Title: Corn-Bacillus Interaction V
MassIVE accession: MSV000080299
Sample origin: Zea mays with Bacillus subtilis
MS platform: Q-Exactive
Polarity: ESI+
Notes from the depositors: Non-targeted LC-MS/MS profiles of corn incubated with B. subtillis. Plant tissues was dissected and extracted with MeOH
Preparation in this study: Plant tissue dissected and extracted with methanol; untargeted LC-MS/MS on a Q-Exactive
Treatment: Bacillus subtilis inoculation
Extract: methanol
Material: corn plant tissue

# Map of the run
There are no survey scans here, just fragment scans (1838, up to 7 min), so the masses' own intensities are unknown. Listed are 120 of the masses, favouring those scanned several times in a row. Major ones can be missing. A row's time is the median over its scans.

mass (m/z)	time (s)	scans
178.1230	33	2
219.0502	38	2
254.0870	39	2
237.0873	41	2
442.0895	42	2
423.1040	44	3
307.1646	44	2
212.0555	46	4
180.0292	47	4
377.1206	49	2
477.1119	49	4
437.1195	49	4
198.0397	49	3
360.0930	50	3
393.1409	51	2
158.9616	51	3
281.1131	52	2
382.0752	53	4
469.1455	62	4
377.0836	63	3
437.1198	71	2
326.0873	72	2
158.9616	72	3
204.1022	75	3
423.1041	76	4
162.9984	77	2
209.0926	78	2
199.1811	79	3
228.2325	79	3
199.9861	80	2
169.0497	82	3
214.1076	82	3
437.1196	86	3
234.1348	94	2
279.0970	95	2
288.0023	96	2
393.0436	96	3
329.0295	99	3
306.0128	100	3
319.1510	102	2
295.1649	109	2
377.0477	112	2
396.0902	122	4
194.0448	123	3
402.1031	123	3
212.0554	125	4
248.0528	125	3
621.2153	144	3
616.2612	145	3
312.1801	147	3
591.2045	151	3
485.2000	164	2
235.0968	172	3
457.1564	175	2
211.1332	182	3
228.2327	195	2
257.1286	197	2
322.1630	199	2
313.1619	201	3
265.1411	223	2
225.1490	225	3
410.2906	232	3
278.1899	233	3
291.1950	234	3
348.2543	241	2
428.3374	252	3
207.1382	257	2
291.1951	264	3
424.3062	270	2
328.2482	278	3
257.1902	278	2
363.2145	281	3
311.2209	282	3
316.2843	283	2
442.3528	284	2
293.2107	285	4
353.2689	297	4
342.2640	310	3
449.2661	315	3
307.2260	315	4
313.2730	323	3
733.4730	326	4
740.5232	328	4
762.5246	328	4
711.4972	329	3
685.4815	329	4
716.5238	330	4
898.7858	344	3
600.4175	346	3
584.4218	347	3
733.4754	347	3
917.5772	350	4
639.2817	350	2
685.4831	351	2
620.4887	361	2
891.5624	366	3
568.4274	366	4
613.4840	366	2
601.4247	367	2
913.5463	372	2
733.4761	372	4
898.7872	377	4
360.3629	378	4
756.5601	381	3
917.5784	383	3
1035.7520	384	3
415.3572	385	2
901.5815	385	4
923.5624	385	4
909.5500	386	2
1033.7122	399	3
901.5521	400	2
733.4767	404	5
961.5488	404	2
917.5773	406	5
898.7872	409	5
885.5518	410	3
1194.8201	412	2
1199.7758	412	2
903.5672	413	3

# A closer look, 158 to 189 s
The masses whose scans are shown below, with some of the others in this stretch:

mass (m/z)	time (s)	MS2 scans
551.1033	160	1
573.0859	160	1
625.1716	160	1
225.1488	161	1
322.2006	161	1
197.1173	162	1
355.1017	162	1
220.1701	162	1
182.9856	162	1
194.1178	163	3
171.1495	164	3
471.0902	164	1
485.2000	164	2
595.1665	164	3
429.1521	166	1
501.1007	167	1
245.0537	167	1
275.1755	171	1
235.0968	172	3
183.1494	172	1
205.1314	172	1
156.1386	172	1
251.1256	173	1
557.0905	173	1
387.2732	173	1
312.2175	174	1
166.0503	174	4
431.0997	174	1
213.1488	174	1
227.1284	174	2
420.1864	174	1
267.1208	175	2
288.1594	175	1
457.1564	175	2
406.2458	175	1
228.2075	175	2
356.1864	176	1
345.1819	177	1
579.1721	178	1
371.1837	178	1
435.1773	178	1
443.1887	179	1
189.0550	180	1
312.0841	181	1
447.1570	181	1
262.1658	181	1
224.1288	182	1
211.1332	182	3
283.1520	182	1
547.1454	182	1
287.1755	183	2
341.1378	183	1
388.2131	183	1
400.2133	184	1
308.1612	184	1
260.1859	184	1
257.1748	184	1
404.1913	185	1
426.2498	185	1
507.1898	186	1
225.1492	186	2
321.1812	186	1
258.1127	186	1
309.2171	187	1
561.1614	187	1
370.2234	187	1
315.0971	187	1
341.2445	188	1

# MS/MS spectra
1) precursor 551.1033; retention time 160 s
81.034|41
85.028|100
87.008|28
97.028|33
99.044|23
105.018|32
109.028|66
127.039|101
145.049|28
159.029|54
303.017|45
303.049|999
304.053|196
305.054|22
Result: Likely formula C24H22O15 ([M+H]+, ion C24H23O15+). Likely class: Flavonoids.
Assigned peaks: m/z 81.034 C5H5O+; m/z 85.028 C4H5O2+; m/z 109.028 C6H5O2+; m/z 127.039 C6H7O3+; m/z 159.029 C6H7O5+; m/z 303.049 C15H11O7+

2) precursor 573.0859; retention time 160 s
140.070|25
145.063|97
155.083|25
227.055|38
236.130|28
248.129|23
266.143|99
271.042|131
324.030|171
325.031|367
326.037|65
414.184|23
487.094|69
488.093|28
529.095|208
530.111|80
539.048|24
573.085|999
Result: Comes out with scan 1, and together they fit one molecule, C24H22O15, as [M+H]+ there and [M+Na]+ here. Tentatively Quercetin 3-O-malonylglucoside, O=C(O)CC(=O)OCC1OC(Oc2c(-c3ccc(O)c(O)c3)oc3cc(O)cc(O)c3c2=O)C(O)C(O)C1O or a related isomer (C24H22O15, [M+Na]+). This scan alone may not settle the call.
Assigned peaks: m/z 145.063 C8H10NaO+; m/z 227.055 C10H11O6+; m/z 271.042 C9H12NaO8+; m/z 325.031 C15H10NaO7+; m/z 529.095 C23H22NaO13+ loss of CO2; m/z 573.085 C24H22NaO15+ precursor
Structure candidates for C24H22O15 [M+Na]+, most likely first: O=C(O)CC(=O)OC1C(Oc2c(-c3ccc(O)c(O)c3)oc3cc(O)cc(O)c3c2=O)OC(CO)C(O)C1O, p=0.04; Quercetin 3-O-malonylglucoside, O=C(O)CC(=O)OCC1OC(Oc2c(-c3ccc(O)c(O)c3)oc3cc(O)cc(O)c3c2=O)C(O)C(O)C1O, p=0.04; COC(=O)C(=O)OCC1OC(Oc2c(-c3ccc(O)c(O)c3)oc3cc(O)cc(O)c3c2=O)C(O)C(O)C1O, p=0.04; not listed, p=0.88

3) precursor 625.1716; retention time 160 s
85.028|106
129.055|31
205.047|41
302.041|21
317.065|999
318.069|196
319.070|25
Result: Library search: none. Ranked ion formulas (unconfirmed): C30H34NaO11S+ 0.48. Small ions: 85.028 C4H5O2+.

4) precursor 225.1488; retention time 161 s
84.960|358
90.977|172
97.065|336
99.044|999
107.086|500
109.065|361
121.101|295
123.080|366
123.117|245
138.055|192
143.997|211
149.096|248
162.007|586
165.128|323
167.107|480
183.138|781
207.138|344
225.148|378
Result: Likely formula C13H20O3 ([M+H]+, ion C13H21O3+).
Assigned peaks: m/z 97.065 C6H9O+; m/z 99.044 C5H7O2+; m/z 107.086 C8H11+; m/z 109.065 C7H9O+; m/z 121.101 C9H13+; m/z 123.080 C8H11O+; m/z 123.117 C9H15+; m/z 149.096 C10H13O+ loss of C3H8O2; m/z 165.128 C11H17O+ loss of C2H4O2; m/z 167.107 C10H15O2+ loss of C3H6O; m/z 183.138 C11H19O2+ loss of C2H2O; m/z 207.138 C13H19O2+ loss of H2O; m/z 225.148 C13H21O3+ precursor

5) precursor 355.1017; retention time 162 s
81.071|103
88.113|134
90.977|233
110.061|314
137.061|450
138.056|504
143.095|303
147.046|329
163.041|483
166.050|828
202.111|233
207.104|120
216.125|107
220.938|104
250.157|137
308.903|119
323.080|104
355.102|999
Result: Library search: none. No confident formula. Small ions: 88.113 C5H14N+, 81.071 C6H9+.

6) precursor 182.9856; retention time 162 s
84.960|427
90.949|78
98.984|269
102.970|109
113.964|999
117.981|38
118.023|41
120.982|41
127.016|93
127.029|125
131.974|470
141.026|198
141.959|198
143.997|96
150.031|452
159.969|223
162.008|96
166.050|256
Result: Reads as inorganic or metal-containing ion.

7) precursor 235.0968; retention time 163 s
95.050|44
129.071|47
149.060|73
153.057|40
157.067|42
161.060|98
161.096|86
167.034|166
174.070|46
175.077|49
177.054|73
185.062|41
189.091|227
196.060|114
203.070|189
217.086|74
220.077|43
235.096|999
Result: Likely formula C13H14O4 ([M+H]+, ion C13H15O4+).
Assigned peaks: m/z 149.060 C9H9O2+ loss of C4H6O2; m/z 161.060 C10H9O2+ loss of C3H6O2; m/z 161.096 C11H13O+ loss of C2H2O3; m/z 167.034 C8H7O4+ loss of C5H8; m/z 177.054 C10H9O3+ loss of C3H6O; m/z 189.091 C12H13O2+ loss of CH2O2; m/z 203.070 C12H11O3+ loss of CH4O; m/z 217.086 C13H13O3+ loss of H2O; m/z 235.096 C13H15O4+ precursor

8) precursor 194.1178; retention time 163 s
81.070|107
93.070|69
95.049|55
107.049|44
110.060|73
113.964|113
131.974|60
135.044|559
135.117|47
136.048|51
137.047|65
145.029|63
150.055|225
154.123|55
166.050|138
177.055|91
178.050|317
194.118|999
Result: Likely formula C11H15NO2 ([M+H]+, ion C11H16NO2+).
Assigned peaks: m/z 81.070 C6H9+; m/z 93.070 C7H9+; m/z 95.049 C6H7O+ loss of C5H9NO; m/z 107.049 C7H7O+ loss of C4H9NO; m/z 110.060 C6H8NO+ loss of C5H8O; m/z 135.044 C8H7O2+ loss of C3H9N; m/z 135.117 C10H15+ loss of CHNO2; m/z 150.055 C8H8NO2+ loss of C3H8; m/z 194.118 C11H16NO2+ precursor

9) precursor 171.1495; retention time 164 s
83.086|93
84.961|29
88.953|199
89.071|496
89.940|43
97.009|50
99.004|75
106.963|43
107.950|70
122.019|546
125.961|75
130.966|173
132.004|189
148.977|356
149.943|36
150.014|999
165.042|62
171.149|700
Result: Tentative composition C9H19N2O+. May be an in-source fragment. Much of the strong signal is not assigned to this ion.

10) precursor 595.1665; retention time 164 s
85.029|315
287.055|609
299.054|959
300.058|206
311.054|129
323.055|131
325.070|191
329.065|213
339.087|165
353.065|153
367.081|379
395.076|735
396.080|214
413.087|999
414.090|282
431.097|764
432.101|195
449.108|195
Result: The ion is C27H31O15+.
Assigned peaks: m/z 85.029 C4H5O2+; m/z 287.055 C15H11O6+; m/z 299.054 C16H11O6+; m/z 311.054 C17H11O6+; m/z 323.055 C18H11O6+; m/z 325.070 C18H13O6+; m/z 329.065 C17H13O7+; m/z 339.087 C19H15O6+; m/z 353.065 C19H13O7+; m/z 367.081 C20H15O7+; m/z 413.087 C21H17O9+; m/z 431.097 C21H19O10+; m/z 449.108 C21H21O11+

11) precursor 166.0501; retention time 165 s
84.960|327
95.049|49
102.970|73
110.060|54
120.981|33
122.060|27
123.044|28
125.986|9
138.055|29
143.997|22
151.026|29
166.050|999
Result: Reads as calcium adduct ion (CaC2H12N3O3+).

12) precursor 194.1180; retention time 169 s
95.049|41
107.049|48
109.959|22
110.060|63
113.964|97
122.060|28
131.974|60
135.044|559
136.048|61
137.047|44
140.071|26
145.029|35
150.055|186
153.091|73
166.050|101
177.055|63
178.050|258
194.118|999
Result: Likely formula C11H15NO2 ([M+H]+, ion C11H16NO2+).
Assigned peaks: m/z 95.049 C6H7O+ loss of C5H9NO; m/z 107.049 C7H7O+ loss of C4H9NO; m/z 110.060 C6H8NO+ loss of C5H8O; m/z 122.060 C7H8NO+ loss of C4H8O; m/z 135.044 C8H7O2+ loss of C3H9N; m/z 140.071 C7H10NO2+ loss of C4H6; m/z 150.055 C8H8NO2+ loss of C3H8; m/z 153.091 C9H13O2+ loss of C2H3N; m/z 194.118 C11H16NO2+ precursor

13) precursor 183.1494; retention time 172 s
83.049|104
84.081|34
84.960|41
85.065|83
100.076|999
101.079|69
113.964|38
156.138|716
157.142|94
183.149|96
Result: Likely formula C10H18N2O ([M+H]+, ion C10H19N2O+).
Assigned peaks: m/z 83.049 C5H7O+; m/z 85.065 C5H9O+ loss of C5H10N2; m/z 100.076 C5H10NO+ loss of C5H9N; m/z 156.138 C9H18NO+ loss of HCN; m/z 183.149 C10H19N2O+ precursor

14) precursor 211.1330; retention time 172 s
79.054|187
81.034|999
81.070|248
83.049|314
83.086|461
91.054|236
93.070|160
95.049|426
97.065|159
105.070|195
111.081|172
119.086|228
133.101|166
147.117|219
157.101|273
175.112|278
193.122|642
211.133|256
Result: The ion is C12H19O3+.
Assigned peaks: m/z 79.054 C6H7+; m/z 81.034 C5H5O+; m/z 81.070 C6H9+; m/z 83.049 C5H7O+; m/z 83.086 C6H11+; m/z 91.054 C7H7+; m/z 93.070 C7H9+; m/z 95.049 C6H7O+; m/z 97.065 C6H9O+; m/z 105.070 C8H9+; m/z 111.081 C7H11O+; m/z 119.086 C9H11+ loss of C3H8O3; m/z 133.101 C10H13+ loss of C2H6O3; m/z 147.117 C11H15+ loss of CH2O2 + H2O; m/z 157.101 C12H13+ loss of 3 H2O; m/z 175.112 C12H15O+ loss of 2 H2O; m/z 193.122 C12H17O2+ loss of H2O; m/z 211.133 C12H19O3+ precursor

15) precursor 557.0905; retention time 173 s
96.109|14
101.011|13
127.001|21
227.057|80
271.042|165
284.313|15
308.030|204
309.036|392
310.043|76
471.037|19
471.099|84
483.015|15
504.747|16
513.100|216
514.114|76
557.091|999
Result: Likely formula C24H22O14 ([M+Na]+, ion C24H22NaO14+).
Assigned peaks: m/z 127.001 C3H4NaO4+; m/z 271.042 C9H12NaO8+; m/z 308.030 C15H9NaO6+•; m/z 309.036 C15H10NaO6+; m/z 310.043 C15H11NaO6+•; m/z 513.100 C23H22NaO12+ loss of CO2; m/z 557.091 C24H22NaO14+ precursor
Structure candidates for C24H22O14 [M+Na]+, most likely first: UNII-Y21Y84KXUM, O=C(O)CC(=O)OCC1OC(Oc2c(-c3ccc(O)cc3)oc3cc(O)cc(O)c3c2=O)C(O)C(O)C1O, p=0.49; O=C(O)CC(=O)OC1C(O)C(CO)OC(Oc2c(-c3ccc(O)cc3)oc3cc(O)cc(O)c3c2=O)C1O, p=0.13; O=C(O)CC(=O)OC1C(CO)OC(Oc2c(-c3ccc(O)cc3)oc3cc(O)cc(O)c3c2=O)C(O)C1O, p=0.11; not listed, p=0.27

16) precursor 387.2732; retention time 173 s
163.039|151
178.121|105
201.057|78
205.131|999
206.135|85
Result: Appears at about the same time as scan 13, and the two masses fit one molecule, C10H18N2O, as [M+H]+ there and [2M+Na]+ here. So this ion is probably C20H36N4NaO2+.
Assigned peaks: m/z 178.121 C9H17NNaO+; m/z 205.131 C10H18N2NaO+

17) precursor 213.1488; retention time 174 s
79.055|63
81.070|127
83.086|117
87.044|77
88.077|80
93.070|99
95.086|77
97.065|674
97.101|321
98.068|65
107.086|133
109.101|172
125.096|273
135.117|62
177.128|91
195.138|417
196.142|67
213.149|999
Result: The ion is C12H21O3+.
Assigned peaks: m/z 79.055 C6H7+; m/z 81.070 C6H9+; m/z 83.086 C6H11+; m/z 87.044 C4H7O2+; m/z 93.070 C7H9+; m/z 95.086 C7H11+; m/z 97.065 C6H9O+; m/z 97.101 C7H13+; m/z 107.086 C8H11+; m/z 109.101 C8H13+; m/z 125.096 C8H13O+ loss of C4H8O2; m/z 135.117 C10H15+ loss of C2H6O3; m/z 177.128 C12H17O+ loss of 2 H2O; m/z 195.138 C12H19O2+ loss of H2O; m/z 213.149 C12H21O3+ precursor

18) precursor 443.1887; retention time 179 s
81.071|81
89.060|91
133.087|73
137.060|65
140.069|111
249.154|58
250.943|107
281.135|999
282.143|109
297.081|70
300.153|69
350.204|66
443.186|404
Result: Likely formula C19H32O10 ([M+Na]+, ion C19H32NaO10+).
Assigned peaks: m/z 81.071 C6H9+; m/z 89.060 C4H9O2+; m/z 137.060 C8H9O2+; m/z 281.135 C13H22NaO5+; m/z 297.081 C10H17O10+; m/z 443.186 C19H32NaO10+ precursor

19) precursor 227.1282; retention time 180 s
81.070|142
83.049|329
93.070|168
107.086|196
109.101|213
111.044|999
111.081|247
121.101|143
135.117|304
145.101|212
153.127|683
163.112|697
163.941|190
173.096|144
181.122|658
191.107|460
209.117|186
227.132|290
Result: The ion is C12H19O4+.
Assigned peaks: m/z 81.070 C6H9+; m/z 83.049 C5H7O+; m/z 93.070 C7H9+; m/z 107.086 C8H11+; m/z 109.101 C8H13+; m/z 111.044 C6H7O2+; m/z 111.081 C7H11O+; m/z 121.101 C9H13+; m/z 135.117 C10H15+ loss of C2H4O4; m/z 145.101 C11H13+; m/z 153.127 C10H17O+ loss of C2H2O3; m/z 163.112 C11H15O+ loss of CH2O2 + H2O; m/z 173.096 C12H13O+ loss of 3 H2O; m/z 181.122 C11H17O2+ loss of CH2O2; m/z 191.107 C12H15O2+ loss of 2 H2O; m/z 209.117 C12H17O3+ loss of H2O

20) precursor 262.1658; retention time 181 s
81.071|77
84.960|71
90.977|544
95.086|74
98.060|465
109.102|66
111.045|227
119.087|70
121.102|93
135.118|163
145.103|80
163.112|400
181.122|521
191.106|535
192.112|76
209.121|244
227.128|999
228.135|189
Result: The ion is C12H24NO5+.
Assigned peaks: m/z 81.071 C6H9+; m/z 95.086 C7H11+; m/z 109.102 C8H13+; m/z 163.112 C11H15O+; m/z 181.122 C11H17O2+; m/z 191.106 C12H15O2+; m/z 227.128 C12H19O4+ loss of H2O + NH3

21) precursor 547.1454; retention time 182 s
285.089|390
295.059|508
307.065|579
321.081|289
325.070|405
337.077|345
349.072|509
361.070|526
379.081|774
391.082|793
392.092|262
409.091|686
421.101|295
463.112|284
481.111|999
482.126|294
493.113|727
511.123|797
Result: The ion is C26H27O13+.
Assigned peaks: m/z 295.059 C17H11O5+; m/z 307.065 C11H15O10+; m/z 321.081 C12H17O10+; m/z 325.070 C18H13O6+; m/z 337.077 C12H17O11+; m/z 349.072 C20H13O6+; m/z 379.081 C21H15O7+; m/z 409.091 C22H17O8+; m/z 481.111 C25H21O10+; m/z 493.113 C26H21O10+ loss of 3 H2O; m/z 511.123 C26H23O11+ loss of 2 H2O

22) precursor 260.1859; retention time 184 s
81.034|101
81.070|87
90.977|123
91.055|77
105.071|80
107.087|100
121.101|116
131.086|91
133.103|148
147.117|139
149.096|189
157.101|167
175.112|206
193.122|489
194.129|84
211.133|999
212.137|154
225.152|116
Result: Likely formula C13H22O4 ([M+NH4]+, ion C13H26NO4+).
Assigned peaks: m/z 81.034 C5H5O+; m/z 81.070 C6H9+; m/z 91.055 C7H7+; m/z 121.101 C9H13+; m/z 131.086 C10H11+; m/z 147.117 C11H15+; m/z 149.096 C10H13O+; m/z 157.101 C12H13+; m/z 175.112 C12H15O+; m/z 193.122 C12H17O2+; m/z 211.133 C12H19O3+

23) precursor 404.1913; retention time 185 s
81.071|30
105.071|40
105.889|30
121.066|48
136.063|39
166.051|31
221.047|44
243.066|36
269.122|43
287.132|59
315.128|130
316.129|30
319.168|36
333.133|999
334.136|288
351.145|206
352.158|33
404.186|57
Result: Likely formula C18H26O9 ([M+NH4]+, ion C18H30NO9+).
Assigned peaks: m/z 105.071 C8H9+; m/z 121.066 C8H9O+; m/z 269.122 C10H21O8+; m/z 333.133 C18H21O6+; m/z 351.145 C18H23O7+ loss of 2 H2O + NH3
Structure candidates for C18H26O9 [M+NH4]+, most likely first: O=C(O)CCC1(CCC(=O)O)CCCC(CCC(=O)O)(CCC(=O)O)C1=O, p=0.17; O=C(O)CCC1(CCC(=O)O)CCCC2(CCC(=O)O)CCC(=O)OC12O, p=0.05; O=C(O)CC(CCCC1=CCC(CCCC(CC(=O)O)C(=O)O)O1)C(=O)O, p=0.05; O=C(O)CCC1(CCC(=O)O)CCCC(=O)C1(CCC(=O)O)CCC(=O)O, p=0.04; not listed, p=0.69

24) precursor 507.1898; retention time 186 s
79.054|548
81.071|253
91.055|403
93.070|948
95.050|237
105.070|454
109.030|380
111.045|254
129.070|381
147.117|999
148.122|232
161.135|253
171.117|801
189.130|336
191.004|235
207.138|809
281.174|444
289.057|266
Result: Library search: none. No confident formula. Small ions: 171.117 C13H15+, 147.117 C11H15+, 129.070 C10H9+, 105.070 C8H9+, 93.070 C7H9+, 79.054 C6H7+.

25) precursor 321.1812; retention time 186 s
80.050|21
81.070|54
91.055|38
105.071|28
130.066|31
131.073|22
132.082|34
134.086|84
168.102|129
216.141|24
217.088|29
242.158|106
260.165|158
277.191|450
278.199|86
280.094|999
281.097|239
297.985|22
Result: Tentative composition C17H25N2O4+. The call may need more than this one scan. Much of the strong signal is not assigned to this ion.

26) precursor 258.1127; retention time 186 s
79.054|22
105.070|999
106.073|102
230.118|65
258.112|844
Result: The ion is C15H16NO3+.
Assigned peaks: m/z 105.070 C8H9+; m/z 230.118 C14H16NO2+ loss of CO; m/z 258.112 C15H16NO3+ precursor

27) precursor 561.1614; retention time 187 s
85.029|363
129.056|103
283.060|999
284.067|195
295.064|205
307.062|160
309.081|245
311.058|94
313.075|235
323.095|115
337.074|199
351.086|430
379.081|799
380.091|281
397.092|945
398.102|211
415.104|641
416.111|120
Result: [M+H]+ of C27H28O13: cassiaoccidentalin A, CC1OC(c2c(O)cc3oc(-c4ccc(O)cc4)cc(=O)c3c2O)C(OC2OC(C)C(O)C(O)C2O)C(=O)C1O, or an isomer much like it.
Assigned peaks: m/z 85.029 C4H5O2+; m/z 283.060 C16H11O5+; m/z 284.067 C16H12O5+•; m/z 309.081 C11H17O10+; m/z 351.086 C20H15O6+; m/z 379.081 C21H15O7+; m/z 397.092 C21H17O8+; m/z 415.104 C21H19O9+; m/z 416.111 C21H20O9+•
Structure candidates for C27H28O13 [M+H]+, most likely first: cassiaoccidentalin A, CC1OC(c2c(O)cc3oc(-c4ccc(O)cc4)cc(=O)c3c2O)C(OC2OC(C)C(O)C(O)C2O)C(=O)C1O, p=0.17; CC1OC(c2c(O)cc(O)c3c(=O)cc(-c4ccc(O)cc4)oc23)C(OC2OC(C)C(O)C(O)C2O)C(=O)C1O, p=0.04; not listed, p=0.79

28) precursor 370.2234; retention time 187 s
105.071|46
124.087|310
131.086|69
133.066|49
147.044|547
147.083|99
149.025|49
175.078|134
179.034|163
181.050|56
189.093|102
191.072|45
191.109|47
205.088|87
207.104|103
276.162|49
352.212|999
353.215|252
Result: Tentative composition C19H32NO6+. The call may need more than this one scan.
Assigned peaks: m/z 105.071 C8H9+; m/z 131.086 C10H11+; m/z 147.044 C9H7O2+; m/z 179.034 C9H7O4+; m/z 181.050 C9H9O4+; m/z 352.212 C19H30NO5+ loss of H2O

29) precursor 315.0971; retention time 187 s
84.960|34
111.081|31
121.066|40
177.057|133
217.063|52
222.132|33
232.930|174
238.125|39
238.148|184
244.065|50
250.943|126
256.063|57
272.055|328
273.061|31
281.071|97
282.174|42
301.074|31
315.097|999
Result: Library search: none. No confident formula. Small ions: 121.066 C8H9O+, 111.081 C7H11O+.

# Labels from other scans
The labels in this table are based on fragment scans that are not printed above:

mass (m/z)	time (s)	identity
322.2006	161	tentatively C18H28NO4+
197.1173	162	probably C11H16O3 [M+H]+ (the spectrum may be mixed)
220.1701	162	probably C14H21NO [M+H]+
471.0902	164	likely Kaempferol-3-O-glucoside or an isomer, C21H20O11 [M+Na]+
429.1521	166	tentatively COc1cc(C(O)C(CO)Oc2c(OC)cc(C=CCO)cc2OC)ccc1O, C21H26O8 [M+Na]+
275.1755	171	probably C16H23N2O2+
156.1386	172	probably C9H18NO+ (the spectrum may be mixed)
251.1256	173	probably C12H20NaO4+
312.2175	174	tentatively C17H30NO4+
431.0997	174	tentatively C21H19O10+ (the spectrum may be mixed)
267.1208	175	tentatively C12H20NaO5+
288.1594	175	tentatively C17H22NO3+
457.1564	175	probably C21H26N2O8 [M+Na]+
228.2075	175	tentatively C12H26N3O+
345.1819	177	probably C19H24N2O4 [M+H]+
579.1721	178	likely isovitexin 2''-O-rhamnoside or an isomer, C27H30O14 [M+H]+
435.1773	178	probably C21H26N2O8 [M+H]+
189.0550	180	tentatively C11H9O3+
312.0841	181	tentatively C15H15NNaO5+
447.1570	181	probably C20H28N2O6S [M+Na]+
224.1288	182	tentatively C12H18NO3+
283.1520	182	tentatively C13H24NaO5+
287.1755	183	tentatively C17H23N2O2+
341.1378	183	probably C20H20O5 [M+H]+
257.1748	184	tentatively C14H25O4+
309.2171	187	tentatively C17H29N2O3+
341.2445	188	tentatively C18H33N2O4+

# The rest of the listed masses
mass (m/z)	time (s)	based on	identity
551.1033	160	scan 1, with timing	probably [M+H]+ of the molecule that gives 573.0859 (tentatively Quercetin 3-O-malonylglucoside or an isomer)
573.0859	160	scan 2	tentatively Quercetin 3-O-malonylglucoside or an isomer, C24H22O15 [M+Na]+
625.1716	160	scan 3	unknown
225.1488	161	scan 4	probably C13H20O3 [M+H]+
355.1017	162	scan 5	unknown
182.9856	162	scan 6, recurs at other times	probably an inorganic or metal-containing ion (perhaps background, or a peak's tail)
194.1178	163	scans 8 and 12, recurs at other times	probably C11H15NO2 [M+H]+ (perhaps background, or a peak's tail)
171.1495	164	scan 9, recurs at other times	tentatively C9H19N2O+ (the spectrum may be mixed) (perhaps background, or a peak's tail)
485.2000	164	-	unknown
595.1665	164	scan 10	C27H31O15+
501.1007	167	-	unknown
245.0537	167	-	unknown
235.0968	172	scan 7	probably C13H14O4 [M+H]+
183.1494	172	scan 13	probably C10H18N2O [M+H]+
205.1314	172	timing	probably [M+Na]+ of the molecule that gives 183.1494 (C10H18N2O)
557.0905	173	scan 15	probably C24H22O14 [M+Na]+
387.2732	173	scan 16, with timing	probably [2M+Na]+ of the molecule that gives 183.1494 (C10H18N2O)
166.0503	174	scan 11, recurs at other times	probably a calcium adduct ion (perhaps background, or a peak's tail)
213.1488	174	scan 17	C12H21O3+
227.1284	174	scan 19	C12H19O4+
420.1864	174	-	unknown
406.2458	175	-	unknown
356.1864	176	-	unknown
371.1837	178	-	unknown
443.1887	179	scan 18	probably C19H32O10 [M+Na]+
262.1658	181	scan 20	C12H24NO5+
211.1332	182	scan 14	C12H19O3+
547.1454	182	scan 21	C26H27O13+
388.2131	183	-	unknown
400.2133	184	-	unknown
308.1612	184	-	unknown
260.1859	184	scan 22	probably C13H22O4 [M+NH4]+
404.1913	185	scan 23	probably C18H26O9 [M+NH4]+
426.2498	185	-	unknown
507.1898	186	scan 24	unknown
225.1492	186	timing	probably [M+H-H2O]+ of the molecule that gives 260.1859 (C13H22O4)
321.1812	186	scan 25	tentatively C17H25N2O4+ (the spectrum may be mixed)
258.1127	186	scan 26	C15H16NO3+
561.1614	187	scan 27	cassiaoccidentalin A or an isomer, C27H28O13 [M+H]+
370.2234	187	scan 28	tentatively C19H32NO6+
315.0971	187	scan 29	unknown

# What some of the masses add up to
- At 160 s, 2 masses probably come from one molecule, tentatively Quercetin 3-O-malonylglucoside or an isomer (C24H22O15): 573.0859 [M+Na]+ and 551.1033 [M+H]+.
- At 172 s, 3 masses probably come from one molecule, C10H18N2O: 183.1494 [M+H]+, 205.1314 [M+Na]+ and 387.2732 [2M+Na]+.
- At 184 s, 2 masses probably come from one molecule, C13H22O4: 260.1859 [M+NH4]+ and 225.1492 [M+H-H2O]+.